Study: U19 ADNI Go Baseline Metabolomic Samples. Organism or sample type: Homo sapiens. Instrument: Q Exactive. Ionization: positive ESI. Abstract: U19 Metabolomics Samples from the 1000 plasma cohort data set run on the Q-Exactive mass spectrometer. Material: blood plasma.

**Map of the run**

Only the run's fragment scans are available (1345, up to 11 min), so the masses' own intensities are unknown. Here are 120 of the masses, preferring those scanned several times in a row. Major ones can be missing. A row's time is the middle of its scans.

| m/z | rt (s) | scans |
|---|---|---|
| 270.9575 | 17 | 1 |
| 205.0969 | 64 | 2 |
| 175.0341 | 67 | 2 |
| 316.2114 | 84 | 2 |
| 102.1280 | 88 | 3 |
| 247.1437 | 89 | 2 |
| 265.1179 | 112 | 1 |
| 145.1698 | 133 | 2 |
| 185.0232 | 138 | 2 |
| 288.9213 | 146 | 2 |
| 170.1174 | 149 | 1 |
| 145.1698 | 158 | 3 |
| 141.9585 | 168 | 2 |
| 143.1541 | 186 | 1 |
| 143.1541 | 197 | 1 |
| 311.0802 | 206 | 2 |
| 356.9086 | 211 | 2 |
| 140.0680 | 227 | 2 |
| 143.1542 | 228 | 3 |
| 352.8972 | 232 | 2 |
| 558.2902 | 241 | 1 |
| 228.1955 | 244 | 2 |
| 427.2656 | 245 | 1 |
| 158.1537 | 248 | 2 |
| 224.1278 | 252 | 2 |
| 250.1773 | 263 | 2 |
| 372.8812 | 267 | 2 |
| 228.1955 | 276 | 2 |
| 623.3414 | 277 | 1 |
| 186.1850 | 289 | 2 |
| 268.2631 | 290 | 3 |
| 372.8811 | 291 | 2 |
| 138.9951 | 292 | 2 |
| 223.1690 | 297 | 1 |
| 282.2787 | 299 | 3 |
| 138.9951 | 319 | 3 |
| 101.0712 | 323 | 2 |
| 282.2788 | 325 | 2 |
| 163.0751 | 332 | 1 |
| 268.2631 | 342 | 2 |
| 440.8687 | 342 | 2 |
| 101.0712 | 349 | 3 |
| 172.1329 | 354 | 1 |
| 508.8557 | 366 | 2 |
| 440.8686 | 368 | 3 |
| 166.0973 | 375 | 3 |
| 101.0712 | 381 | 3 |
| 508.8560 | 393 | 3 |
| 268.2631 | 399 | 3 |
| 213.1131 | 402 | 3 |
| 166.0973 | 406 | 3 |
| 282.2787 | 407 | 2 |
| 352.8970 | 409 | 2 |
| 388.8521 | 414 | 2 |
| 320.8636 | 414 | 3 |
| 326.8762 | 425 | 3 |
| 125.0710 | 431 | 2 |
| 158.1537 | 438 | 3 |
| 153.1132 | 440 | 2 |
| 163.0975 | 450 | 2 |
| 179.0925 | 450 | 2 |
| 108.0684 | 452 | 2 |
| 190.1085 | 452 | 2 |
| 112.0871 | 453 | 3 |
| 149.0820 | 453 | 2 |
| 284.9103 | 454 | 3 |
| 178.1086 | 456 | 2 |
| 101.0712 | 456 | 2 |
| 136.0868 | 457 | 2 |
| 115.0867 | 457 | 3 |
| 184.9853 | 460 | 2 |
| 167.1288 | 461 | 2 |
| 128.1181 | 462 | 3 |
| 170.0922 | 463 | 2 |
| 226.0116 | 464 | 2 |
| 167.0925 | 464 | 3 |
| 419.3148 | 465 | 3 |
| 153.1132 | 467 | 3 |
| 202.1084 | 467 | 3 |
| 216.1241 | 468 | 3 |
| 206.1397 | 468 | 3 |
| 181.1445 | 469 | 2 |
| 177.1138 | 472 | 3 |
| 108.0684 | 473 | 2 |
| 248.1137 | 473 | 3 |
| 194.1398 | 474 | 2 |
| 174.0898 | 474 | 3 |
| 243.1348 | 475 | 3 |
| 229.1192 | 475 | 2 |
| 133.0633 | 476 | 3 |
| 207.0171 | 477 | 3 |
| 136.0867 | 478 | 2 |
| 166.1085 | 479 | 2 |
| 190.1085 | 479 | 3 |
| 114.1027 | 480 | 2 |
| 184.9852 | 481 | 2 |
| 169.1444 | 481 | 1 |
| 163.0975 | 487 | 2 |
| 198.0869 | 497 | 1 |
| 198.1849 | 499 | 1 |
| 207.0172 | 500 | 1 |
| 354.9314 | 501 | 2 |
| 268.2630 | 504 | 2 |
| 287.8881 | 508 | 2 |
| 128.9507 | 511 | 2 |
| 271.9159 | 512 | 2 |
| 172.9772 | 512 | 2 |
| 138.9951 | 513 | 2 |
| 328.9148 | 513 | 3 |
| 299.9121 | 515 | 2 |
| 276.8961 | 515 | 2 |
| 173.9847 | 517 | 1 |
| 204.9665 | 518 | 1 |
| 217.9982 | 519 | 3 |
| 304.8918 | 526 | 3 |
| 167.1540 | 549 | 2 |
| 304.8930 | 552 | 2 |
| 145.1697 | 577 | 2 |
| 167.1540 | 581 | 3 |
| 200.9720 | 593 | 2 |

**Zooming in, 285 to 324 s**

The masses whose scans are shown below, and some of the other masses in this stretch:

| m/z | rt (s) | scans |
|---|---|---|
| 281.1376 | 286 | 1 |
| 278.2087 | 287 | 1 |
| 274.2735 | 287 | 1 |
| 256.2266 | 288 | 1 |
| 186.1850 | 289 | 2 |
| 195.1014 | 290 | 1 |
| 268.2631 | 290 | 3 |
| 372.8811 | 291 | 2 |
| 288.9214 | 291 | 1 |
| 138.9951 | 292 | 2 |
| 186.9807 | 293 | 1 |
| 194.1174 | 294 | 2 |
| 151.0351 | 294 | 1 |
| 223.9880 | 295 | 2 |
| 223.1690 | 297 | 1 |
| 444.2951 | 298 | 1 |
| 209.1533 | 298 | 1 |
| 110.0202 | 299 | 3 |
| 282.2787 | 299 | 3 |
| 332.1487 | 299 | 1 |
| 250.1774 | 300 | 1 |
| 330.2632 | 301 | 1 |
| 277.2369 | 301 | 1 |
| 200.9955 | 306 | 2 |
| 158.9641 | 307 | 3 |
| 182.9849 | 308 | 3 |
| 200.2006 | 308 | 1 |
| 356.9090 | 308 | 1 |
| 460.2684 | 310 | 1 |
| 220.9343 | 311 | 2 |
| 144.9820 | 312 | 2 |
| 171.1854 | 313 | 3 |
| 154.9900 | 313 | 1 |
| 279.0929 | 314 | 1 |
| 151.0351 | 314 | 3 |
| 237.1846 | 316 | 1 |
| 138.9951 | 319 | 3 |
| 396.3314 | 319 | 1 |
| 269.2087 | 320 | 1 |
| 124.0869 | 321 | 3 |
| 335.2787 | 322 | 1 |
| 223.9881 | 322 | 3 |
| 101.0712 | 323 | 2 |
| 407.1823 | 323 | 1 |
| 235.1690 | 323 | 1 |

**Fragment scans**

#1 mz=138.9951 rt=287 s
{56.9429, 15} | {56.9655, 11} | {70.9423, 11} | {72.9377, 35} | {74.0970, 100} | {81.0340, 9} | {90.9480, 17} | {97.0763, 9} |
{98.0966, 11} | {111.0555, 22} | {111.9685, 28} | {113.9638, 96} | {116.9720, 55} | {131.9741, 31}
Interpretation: Likely inorganic or metal-containing ion. Estimated probability 0.80.

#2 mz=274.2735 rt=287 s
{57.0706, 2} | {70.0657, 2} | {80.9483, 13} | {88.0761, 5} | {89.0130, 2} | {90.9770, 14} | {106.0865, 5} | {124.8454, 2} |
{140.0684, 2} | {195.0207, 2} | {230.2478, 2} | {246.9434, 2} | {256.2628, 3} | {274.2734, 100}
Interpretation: Ion formula C16H36NO2+; adduct and structure open. A better scan would help confirm this.

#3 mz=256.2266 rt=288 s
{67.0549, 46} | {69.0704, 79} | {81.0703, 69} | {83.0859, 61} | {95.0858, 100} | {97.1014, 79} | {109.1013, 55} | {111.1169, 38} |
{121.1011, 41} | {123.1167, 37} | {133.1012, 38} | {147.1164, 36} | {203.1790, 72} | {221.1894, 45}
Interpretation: C15H30NO2+; most likely C15H26O2 as [M+NH4]+. No structure assigned. Estimated probability 0.89.
Annotated peaks: 221.1894 C15H25O+ loss of H2O + NH3; 203.1790 C15H23+ loss of 2 H2O + NH3; 133.1012 C10H13+; 123.1167 C9H15+; 121.1011 C9H13+; 111.1169 C8H15+; 109.1013 C8H13+; 97.1014 C7H13+; 95.0858 C7H11+; 83.0859 C6H11+; 81.0703 C6H9+; 69.0704 C5H9+; 67.0549 C5H7+

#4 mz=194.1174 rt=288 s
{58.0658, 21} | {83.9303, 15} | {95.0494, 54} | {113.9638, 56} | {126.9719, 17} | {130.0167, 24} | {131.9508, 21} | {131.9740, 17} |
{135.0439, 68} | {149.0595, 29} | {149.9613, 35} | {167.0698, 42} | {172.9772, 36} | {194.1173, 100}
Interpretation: C11H16NO2+; most likely C11H15NO2 as [M+H]+. No structure assigned. Much of the strong signal is not assigned to this ion.

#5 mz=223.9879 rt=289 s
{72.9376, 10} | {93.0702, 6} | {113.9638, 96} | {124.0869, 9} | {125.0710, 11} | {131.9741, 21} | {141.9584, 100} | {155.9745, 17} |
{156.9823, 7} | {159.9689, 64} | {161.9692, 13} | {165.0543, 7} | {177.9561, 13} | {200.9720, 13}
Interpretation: Likely inorganic or metal-containing ion. Estimated probability 0.80.

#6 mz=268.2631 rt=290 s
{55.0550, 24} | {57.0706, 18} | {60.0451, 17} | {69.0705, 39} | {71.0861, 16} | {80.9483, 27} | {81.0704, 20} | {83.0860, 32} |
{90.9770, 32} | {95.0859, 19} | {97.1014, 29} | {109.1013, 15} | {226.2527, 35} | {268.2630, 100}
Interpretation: Best ion formula, uncertain: C17H34NO+. Estimated probability 0.80.
Possible structures for C17H33NO [M+H]+ (probability): 0.37 N-[(E)-pentadec-2-enyl]acetamide, CCCCCCCCCCCCC=CCNC(C)=O; 0.63 not listed
Annotated peaks: 268.2630 C17H34NO+ precursor; 226.2527 C15H32N+ loss of C2H2O; 109.1013 C8H13+; 97.1014 C7H13+; 95.0859 C7H11+; 83.0860 C6H11+; 81.0704 C6H9+; 71.0861 C5H11+; 69.0705 C5H9+; 60.0451 C2H6NO+; 57.0706 C4H9+; 55.0550 C4H7+

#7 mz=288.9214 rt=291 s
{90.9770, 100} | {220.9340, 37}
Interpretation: Likely inorganic or metal-containing ion. Estimated probability 0.80.

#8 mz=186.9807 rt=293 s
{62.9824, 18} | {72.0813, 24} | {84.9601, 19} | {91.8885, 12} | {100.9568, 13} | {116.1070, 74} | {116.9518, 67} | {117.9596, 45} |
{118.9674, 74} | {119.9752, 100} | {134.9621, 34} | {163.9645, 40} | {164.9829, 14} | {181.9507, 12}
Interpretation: Likely inorganic or metal-containing ion. Estimated probability 0.80.

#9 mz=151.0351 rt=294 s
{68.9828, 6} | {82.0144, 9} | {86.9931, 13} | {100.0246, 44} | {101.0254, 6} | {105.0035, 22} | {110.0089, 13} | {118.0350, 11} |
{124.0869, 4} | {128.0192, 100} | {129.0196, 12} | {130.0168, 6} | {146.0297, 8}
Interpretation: Likely magnesium adduct ion: MgC5H7N2O2+. Estimated probability 0.79.

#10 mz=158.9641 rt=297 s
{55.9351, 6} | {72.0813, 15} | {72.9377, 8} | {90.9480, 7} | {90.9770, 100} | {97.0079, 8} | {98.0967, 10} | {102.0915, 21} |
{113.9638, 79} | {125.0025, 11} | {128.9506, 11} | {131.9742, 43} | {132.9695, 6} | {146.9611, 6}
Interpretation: Likely salt cluster ion. Estimated probability 0.80.

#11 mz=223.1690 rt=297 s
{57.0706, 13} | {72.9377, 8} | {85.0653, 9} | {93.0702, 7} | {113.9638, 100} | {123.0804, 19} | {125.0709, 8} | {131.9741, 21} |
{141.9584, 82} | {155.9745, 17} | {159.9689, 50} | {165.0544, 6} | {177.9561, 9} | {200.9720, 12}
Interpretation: C14H23O2+; most likely C14H22O2 as [M+H]+. No structure assigned. Much of the strong signal is not assigned to this ion.

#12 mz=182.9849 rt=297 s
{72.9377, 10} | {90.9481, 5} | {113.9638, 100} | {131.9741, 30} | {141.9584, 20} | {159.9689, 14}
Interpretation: Likely inorganic or metal-containing ion. Estimated probability 0.80.

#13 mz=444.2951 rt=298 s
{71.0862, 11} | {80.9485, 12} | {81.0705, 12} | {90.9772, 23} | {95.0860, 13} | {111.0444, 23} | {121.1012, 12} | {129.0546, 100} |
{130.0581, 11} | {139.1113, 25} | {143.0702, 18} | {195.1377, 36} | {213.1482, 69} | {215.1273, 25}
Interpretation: Best ion formula, uncertain: C23H42NO7+. Estimated probability 0.78.
Annotated peaks: 215.1273 C11H19O4+; 213.1482 C12H21O3+; 195.1377 C12H19O2+; 143.0702 C7H11O3+; 139.1113 C9H15O+; 129.0546 C6H9O3+; 121.1012 C9H13+; 111.0444 C6H7O2+; 95.0860 C7H11+; 81.0705 C6H9+; 71.0862 C5H11+

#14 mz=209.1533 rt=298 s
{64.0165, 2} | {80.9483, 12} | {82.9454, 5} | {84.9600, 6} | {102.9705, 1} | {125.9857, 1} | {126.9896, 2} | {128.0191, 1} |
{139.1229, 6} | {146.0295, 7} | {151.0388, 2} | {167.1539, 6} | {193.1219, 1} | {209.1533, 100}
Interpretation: Ion formula C13H21O2+; adduct and structure open. A better scan would help confirm this.

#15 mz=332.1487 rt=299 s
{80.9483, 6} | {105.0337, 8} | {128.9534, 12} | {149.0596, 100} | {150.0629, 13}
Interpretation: Best ion formula, uncertain: C18H22NO5+. A better scan would help confirm this. Estimated probability 0.87.
Annotated peaks: 149.0596 C9H9O2+; 105.0337 C7H5O+

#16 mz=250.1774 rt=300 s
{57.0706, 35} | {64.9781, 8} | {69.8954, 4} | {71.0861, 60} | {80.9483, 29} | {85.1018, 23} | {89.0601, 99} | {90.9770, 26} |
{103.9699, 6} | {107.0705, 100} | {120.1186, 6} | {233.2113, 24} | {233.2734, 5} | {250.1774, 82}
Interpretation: Likely 1-(heptan-2-ylamino)cyclopentane-1-carboxylic acid, CCCCCC(C)NC1(C(=O)O)CCCC1 (C13H25NO2, [M+Na]+). This ion alone may not settle the call. Estimated probability 0.77.
Annotated peaks: 250.1774 C13H25NNaO2+ precursor; 85.1018 C6H13+; 71.0861 C5H11+; 57.0706 C4H9+

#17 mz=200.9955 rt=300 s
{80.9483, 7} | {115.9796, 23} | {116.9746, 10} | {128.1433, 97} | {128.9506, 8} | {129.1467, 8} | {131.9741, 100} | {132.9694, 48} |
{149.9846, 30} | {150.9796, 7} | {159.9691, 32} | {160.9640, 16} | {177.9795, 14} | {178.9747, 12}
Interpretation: Likely inorganic or metal-containing ion. Estimated probability 0.80.

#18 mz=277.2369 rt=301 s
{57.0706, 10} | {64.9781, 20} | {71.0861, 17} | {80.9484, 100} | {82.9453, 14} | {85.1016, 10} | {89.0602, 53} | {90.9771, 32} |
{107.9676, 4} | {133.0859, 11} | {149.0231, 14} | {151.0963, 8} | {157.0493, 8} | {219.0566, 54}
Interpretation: Ion formula C15H33O4+; adduct and structure open. Much of the strong signal is not assigned to this ion.

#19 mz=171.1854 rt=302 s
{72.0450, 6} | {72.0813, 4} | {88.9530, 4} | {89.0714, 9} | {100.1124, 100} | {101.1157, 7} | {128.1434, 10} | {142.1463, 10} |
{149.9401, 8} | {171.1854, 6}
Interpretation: C10H23N2+; most likely C10H22N2 as [M+H]+. No structure assigned. Estimated probability 0.88.
Possible structures for C10H22N2 [M+H]+ (probability): 0.17 N,N,N',N'-tetraethylethene-1,2-diamine, CCN(C=CN(CC)CC)CC; 0.83 not listed
Annotated peaks: 171.1854 C10H23N2+ precursor; 128.1434 C8H18N+ loss of C2H5N; 100.1124 C6H14N+ loss of C4H9N; 72.0813 C4H10N+ loss of C6H13N

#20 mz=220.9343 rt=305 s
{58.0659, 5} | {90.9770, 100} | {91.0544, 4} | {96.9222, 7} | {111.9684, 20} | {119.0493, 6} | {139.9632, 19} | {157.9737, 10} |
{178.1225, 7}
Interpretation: Likely inorganic or metal-containing ion. Estimated probability 0.80.

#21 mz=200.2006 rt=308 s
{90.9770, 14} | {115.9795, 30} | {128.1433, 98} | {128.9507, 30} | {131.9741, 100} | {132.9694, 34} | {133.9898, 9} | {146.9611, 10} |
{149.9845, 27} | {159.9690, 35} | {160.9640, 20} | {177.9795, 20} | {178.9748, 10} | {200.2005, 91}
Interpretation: Ion formula C12H26NO+; adduct and structure open. A better scan would help confirm this. Much of the strong signal is not assigned to this ion.

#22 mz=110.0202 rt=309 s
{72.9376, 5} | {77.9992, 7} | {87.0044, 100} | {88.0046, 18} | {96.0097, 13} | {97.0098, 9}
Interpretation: Likely inorganic or metal-containing ion. A better scan would help confirm this. Estimated probability 0.89.

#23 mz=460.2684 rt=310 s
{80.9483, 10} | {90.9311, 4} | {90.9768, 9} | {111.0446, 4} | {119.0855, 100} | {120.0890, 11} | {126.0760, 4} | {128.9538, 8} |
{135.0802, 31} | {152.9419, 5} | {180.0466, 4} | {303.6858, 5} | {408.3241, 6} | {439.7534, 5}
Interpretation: Ion formula C26H38NO6+; adduct and structure open. A better scan would help confirm this. Estimated probability 0.95.
Annotated peaks: 135.0802 C9H11O+; 119.0855 C9H11+; 111.0446 C6H7O2+

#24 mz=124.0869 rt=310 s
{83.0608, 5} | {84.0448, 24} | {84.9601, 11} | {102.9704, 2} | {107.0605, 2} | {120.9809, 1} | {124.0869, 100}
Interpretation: Best ion formula, uncertain: C6H10N3+.

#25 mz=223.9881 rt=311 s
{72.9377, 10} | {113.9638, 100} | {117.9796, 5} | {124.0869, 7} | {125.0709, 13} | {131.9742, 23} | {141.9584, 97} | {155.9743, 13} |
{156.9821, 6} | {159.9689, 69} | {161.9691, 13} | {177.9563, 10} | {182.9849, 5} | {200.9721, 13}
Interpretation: Likely inorganic or metal-containing ion. Estimated probability 0.80.

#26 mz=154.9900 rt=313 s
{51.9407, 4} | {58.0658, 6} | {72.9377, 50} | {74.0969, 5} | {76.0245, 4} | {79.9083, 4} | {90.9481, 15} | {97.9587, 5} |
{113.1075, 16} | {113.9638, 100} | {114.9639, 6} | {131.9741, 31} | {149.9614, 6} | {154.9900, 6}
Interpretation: Likely inorganic or metal-containing ion. Estimated probability 0.80.

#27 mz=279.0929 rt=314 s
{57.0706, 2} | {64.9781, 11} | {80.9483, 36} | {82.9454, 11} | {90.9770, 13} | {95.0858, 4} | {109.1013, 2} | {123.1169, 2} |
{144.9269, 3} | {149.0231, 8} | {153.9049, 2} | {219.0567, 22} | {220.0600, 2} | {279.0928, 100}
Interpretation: Ion formula C18H16OP+; adduct and structure open. A better scan would help confirm this.

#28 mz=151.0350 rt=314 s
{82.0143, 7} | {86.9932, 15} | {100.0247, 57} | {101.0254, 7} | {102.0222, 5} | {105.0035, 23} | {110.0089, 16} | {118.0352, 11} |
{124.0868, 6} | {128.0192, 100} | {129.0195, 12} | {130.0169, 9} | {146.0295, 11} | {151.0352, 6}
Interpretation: Likely magnesium adduct ion: MgC5H7N2O2+. Estimated probability 0.79.

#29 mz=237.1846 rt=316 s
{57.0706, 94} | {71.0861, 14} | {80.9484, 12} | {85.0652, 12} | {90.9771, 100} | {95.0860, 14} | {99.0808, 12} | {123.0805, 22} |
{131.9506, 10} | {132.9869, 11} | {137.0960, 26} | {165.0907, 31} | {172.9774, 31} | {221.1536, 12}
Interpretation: C15H25O2+; most likely C15H24O2 as [M+H]+. No structure assigned. Estimated probability 0.81.
Possible structures for C15H24O2 [M+H]+ (probability): 0.09 3,5-Di-tert-butyl-4-hydroxybenzyl alcohol, CC(C)(C)c1cc(CO)cc(C(C)(C)C)c1O; 0.06 Geranyl tiglate, CC=C(C)C(=O)OCC=C(C)CCC=C(C)C; 0.06 2,6-di-tert-butyl-4-methoxyphenol, COc1cc(C(C)(C)C)c(O)c(C(C)(C)C)c1; 0.79 not listed
Annotated peaks: 221.1536 C14H21O2+ loss of CH4; 165.0907 C10H13O2+ loss of C5H12; 137.0960 C9H13O+; 123.0805 C8H11O+; 99.0808 C6H11O+; 95.0860 C7H11+; 85.0652 C5H9O+; 71.0861 C5H11+; 57.0706 C4H9+

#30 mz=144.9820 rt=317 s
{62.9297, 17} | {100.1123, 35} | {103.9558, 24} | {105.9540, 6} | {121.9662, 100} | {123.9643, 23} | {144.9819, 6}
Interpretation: Likely inorganic or metal-containing ion. Estimated probability 0.80.

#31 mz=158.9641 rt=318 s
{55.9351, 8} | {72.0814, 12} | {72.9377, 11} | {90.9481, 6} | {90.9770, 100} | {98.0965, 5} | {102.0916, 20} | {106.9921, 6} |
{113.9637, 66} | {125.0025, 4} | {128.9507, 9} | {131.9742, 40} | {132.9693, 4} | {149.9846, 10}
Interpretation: Likely salt cluster ion. Estimated probability 0.80.

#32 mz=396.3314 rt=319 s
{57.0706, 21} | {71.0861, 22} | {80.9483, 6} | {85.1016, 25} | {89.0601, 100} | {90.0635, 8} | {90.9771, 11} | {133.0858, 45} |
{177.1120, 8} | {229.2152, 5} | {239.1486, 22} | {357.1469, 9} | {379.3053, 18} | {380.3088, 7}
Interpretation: [M+NH4]+ of C20H42O6; a weak lead is 2-[2-[2-[2-(2-decoxyethoxy)ethoxy]ethoxy]ethoxy]ethanol, CCCCCCCCCCOCCOCCOCCOCCOCCO or something close to it. Estimated probability 0.51.
Annotated peaks: 379.3053 C20H43O6+ loss of NH3; 239.1486 C10H23O6+; 177.1120 C8H17O4+; 133.0858 C6H13O3+; 89.0601 C4H9O2+; 85.1016 C6H13+; 71.0861 C5H11+; 57.0706 C4H9+

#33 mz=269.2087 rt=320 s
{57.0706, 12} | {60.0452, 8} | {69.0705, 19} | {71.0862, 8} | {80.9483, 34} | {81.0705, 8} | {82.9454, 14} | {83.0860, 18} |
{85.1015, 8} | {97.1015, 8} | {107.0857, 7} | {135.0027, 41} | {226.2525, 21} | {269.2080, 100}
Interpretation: Ion formula C14H30NaO3+; adduct and structure open. This ion alone may not settle the call.

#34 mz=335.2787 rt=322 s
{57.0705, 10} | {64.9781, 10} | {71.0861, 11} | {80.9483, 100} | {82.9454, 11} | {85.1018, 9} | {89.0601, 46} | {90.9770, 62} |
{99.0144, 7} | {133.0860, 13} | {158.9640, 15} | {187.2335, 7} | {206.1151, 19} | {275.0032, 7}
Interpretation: Ion formula C18H39O5+; adduct and structure open. Much of the strong signal is not assigned to this ion.

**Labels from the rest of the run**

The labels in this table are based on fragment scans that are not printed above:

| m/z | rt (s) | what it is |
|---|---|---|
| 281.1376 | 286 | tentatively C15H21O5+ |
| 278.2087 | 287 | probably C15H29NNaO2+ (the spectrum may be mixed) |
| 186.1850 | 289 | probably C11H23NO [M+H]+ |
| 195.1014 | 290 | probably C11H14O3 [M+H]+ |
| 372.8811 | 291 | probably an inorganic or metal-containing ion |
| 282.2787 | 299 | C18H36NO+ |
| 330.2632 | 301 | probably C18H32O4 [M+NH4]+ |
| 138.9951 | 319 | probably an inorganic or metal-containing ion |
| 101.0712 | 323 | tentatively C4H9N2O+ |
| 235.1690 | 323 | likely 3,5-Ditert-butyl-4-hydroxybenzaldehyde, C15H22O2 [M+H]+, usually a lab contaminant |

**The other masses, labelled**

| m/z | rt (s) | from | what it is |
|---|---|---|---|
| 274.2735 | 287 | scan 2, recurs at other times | probably C16H36NO2+ (perhaps background, or a peak's tail) |
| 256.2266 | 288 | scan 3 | probably C15H26O2 [M+NH4]+ |
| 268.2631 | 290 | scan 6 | tentatively C17H34NO+ |
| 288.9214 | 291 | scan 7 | probably an inorganic or metal-containing ion |
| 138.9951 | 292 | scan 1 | probably an inorganic or metal-containing ion |
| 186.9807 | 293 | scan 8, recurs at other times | probably an inorganic or metal-containing ion (perhaps background, or a peak's tail) |
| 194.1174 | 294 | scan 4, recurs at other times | probably C11H15NO2 [M+H]+ (the spectrum may be mixed) (perhaps background, or a peak's tail) |
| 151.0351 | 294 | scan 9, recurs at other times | probably a magnesium adduct ion (perhaps background, or a peak's tail) |
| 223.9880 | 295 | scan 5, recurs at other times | probably an inorganic or metal-containing ion (perhaps background, or a peak's tail) |
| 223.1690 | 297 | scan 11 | probably C14H22O2 [M+H]+ (the spectrum may be mixed) |
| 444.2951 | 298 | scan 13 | tentatively C23H42NO7+ |
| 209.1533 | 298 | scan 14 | probably C13H21O2+ |
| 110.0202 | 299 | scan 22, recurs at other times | probably an inorganic or metal-containing ion (perhaps background, or a peak's tail) |
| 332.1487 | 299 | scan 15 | tentatively C18H22NO5+ |
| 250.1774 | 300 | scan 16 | likely 1-(heptan-2-ylamino)cyclopentane-1-carboxylic acid, C13H25NO2 [M+Na]+ |
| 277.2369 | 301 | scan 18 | probably C15H33O4+ (the spectrum may be mixed) |
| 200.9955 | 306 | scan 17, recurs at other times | probably an inorganic or metal-containing ion (perhaps background, or a peak's tail) |
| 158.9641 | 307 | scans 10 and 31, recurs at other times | probably a salt cluster ion (perhaps background, or a peak's tail) |
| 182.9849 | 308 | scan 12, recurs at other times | probably an inorganic or metal-containing ion (perhaps background, or a peak's tail) |
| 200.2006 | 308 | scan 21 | probably C12H26NO+ (the spectrum may be mixed) |
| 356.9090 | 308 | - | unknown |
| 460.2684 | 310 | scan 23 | probably C26H38NO6+ |
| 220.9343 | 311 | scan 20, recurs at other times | probably an inorganic or metal-containing ion (perhaps background, or a peak's tail) |
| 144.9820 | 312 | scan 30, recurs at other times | probably an inorganic or metal-containing ion (perhaps background, or a peak's tail) |
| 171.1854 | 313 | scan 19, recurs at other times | probably C10H22N2 [M+H]+ (perhaps background, or a peak's tail) |
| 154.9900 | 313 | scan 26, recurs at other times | probably an inorganic or metal-containing ion (perhaps background, or a peak's tail) |
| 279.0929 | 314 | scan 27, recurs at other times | probably C18H16OP+ (perhaps background, or a peak's tail) |
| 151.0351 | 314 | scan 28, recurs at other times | probably a magnesium adduct ion (perhaps background, or a peak's tail) |
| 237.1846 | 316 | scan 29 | probably C15H24O2 [M+H]+ |
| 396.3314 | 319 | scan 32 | tentatively 2-[2-[2-[2-(2-decoxyethoxy)ethoxy]ethoxy]ethoxy]ethanol or an isomer, C20H42O6 [M+NH4]+, usually a lab contaminant |
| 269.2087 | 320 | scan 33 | probably C14H30NaO3+ |
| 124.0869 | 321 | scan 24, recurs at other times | tentatively C6H10N3+ (perhaps background, or a peak's tail) |
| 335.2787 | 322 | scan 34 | probably C18H39O5+ (the spectrum may be mixed) |
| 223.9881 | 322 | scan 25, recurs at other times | probably an inorganic or metal-containing ion (perhaps background, or a peak's tail) |
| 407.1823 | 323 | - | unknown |